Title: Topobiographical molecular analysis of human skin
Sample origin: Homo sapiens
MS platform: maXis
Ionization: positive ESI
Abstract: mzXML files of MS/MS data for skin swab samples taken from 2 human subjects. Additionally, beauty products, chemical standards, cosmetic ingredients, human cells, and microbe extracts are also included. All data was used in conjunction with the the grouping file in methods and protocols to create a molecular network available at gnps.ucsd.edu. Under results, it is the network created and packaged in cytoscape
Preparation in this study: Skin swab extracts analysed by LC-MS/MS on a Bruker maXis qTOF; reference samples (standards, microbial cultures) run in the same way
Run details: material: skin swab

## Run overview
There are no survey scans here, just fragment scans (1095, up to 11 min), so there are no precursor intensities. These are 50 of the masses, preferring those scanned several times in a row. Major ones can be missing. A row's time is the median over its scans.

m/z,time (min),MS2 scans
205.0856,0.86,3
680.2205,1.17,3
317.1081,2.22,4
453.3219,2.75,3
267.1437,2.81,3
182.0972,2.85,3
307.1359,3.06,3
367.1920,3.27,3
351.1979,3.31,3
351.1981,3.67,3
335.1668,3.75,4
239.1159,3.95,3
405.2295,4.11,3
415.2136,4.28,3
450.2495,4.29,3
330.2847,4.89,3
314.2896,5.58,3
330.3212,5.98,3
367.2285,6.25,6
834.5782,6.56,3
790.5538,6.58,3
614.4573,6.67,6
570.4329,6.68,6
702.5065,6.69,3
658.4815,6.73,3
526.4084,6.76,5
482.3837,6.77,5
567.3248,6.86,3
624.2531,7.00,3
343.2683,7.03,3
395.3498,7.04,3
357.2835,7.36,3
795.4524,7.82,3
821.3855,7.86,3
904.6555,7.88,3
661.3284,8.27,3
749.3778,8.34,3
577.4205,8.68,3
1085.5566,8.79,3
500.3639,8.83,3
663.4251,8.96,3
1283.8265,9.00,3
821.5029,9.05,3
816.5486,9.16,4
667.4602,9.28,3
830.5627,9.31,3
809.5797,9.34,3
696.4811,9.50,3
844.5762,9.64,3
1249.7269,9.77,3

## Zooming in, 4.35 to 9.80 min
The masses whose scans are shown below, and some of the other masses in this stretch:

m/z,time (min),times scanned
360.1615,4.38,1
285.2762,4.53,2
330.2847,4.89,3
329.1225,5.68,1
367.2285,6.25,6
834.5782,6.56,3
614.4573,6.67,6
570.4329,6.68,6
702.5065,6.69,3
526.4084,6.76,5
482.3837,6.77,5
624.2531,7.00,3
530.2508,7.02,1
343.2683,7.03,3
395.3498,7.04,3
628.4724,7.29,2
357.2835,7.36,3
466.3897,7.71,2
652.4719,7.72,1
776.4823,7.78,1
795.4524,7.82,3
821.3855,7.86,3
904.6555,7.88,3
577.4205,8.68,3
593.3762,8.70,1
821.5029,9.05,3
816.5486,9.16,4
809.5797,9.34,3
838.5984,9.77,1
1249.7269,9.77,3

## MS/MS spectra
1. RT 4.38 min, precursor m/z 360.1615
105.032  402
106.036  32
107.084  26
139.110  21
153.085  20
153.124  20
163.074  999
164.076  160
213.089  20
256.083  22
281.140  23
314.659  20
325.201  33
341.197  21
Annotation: Ion formula probably C16H26NO8+. This scan alone may not settle the call. Estimated probability 0.74.
Peaks:
105.032 C7H5O+
163.074 C10H11O2+ (C6H15NO6 lost)

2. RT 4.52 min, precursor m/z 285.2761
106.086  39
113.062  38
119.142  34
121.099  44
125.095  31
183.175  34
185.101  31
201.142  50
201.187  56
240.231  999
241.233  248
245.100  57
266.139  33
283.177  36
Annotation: Ion formula probably C18H37O2+. This scan alone may not settle the call.

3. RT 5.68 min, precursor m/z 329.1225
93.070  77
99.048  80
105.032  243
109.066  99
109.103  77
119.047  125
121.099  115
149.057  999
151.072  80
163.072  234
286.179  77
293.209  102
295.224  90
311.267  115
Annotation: C16H17N4O4+; most likely C16H16N4O4 as [M+H]+. No structure assigned. This scan alone may not settle the call. Estimated probability 0.73.
Peaks:
93.070 C7H9+
105.032 C7H5O+
109.066 C7H9O+
119.047 C8H7O+
121.099 C9H13+
151.072 C4H11N2O4+ (C12H6N2 lost)
163.072 C5H11N2O4+ (C11H6N2 lost)

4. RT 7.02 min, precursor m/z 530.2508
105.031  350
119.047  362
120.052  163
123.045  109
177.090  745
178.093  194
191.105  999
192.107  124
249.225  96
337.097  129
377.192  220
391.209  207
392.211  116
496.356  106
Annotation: Ion formula probably C32H36NO6+. Estimated probability 0.53.
Peaks:
105.031 C7H5O+
119.047 C8H7O+
123.045 C7H7O2+
177.090 C11H13O2+
191.105 C12H15O2+
391.209 C22H31O6+ (C10H5N lost)

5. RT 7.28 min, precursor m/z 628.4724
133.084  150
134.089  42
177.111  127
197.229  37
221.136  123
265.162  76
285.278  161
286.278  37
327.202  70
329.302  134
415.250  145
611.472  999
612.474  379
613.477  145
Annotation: Ion formula probably C34H66N3O5S+. Estimated probability 0.50.
Ranked candidates for C34H65N3O5S [M+H]+:
Squalamine, CC(C)C(CCC(C)C1CCC2C3C(O)CC4CC(NCCCNCCCCN)CCC4(C)C3CCC12C)OS(=O)(=O)O (36%)
something else (64%)
Peaks:
265.162 C16H25OS+
285.278 C18H37O2+
329.302 C20H41O3+
415.250 C22H39O5S+

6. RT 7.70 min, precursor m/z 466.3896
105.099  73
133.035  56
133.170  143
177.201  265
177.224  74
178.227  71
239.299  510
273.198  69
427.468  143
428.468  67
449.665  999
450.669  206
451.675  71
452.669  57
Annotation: Ion formula probably C28H52NO4+. Another ion of the same compound would help confirm this. Much of the strong signal is not assigned to this ion.

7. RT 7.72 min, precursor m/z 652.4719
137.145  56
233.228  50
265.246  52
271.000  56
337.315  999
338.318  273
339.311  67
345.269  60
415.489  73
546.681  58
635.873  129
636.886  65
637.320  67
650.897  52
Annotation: Ion formula probably C35H68NNaO6P+. Another ion of the same compound would help confirm this. Much of the strong signal is not assigned to this ion.

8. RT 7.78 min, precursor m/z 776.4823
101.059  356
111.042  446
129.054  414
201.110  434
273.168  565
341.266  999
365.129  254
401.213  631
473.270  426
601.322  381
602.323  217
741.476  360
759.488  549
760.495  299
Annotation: C39H70NO14+; most likely C39H66O14 as [M+NH4]+. No structure assigned. Estimated probability 0.88.
Peaks:
101.059 C5H9O2+
111.042 C6H7O2+
129.054 C6H9O3+
201.110 C10H17O4+
273.168 C14H25O5+
341.266 C20H37O4+
473.270 C24H41O9+
601.322 C30H49O12+ (C9H21NO2 lost)

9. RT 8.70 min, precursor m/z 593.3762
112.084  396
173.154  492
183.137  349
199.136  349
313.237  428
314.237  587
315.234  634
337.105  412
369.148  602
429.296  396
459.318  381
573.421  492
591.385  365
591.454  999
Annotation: Ion formula probably C32H58KO7+. Another ion of the same compound would help confirm this.

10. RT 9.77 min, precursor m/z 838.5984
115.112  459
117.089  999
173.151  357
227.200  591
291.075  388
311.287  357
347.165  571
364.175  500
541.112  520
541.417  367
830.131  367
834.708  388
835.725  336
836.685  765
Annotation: Ion formula probably C45H85NNaO11+. Another ion of the same compound would help confirm this. Estimated probability 0.52.
Peaks:
115.112 C7H15O+
117.089 C6H13O2+
173.151 C10H21O2+
227.200 C14H27O2+
541.417 C33H58NaO4+

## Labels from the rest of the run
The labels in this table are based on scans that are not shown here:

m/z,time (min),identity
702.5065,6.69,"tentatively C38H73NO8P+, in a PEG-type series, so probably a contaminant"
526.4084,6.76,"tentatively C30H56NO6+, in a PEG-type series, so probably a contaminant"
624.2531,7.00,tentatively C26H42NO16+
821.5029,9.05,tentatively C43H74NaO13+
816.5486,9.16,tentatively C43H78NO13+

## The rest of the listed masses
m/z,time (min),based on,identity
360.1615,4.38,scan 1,tentatively C16H26NO8+
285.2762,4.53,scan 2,tentatively C18H37O2+
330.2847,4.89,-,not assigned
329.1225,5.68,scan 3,probably C16H16N4O4 [M+H]+
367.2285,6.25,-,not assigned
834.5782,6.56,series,"likely an ethoxylated polymer, one of a series 44.026 Da apart in neutral mass"
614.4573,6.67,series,"likely an ethoxylated polymer, one of a series 44.026 Da apart in neutral mass"
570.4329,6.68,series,"likely an ethoxylated polymer, one of a series 44.026 Da apart in neutral mass"
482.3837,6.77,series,"likely an ethoxylated polymer, one of a series 44.026 Da apart in neutral mass"
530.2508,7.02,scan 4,tentatively C32H36NO6+
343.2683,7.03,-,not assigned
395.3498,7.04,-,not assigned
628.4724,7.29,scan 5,tentatively C34H66N3O5S+
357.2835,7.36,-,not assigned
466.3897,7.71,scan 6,tentatively C28H52NO4+ (the spectrum may be mixed)
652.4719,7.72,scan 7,tentatively C35H68NNaO6P+ (the spectrum may be mixed)
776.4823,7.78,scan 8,probably C39H66O14 [M+NH4]+
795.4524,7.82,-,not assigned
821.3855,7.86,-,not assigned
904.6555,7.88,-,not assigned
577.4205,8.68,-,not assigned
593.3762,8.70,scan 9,tentatively C32H58KO7+
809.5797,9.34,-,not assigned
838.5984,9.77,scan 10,tentatively C45H85NNaO11+
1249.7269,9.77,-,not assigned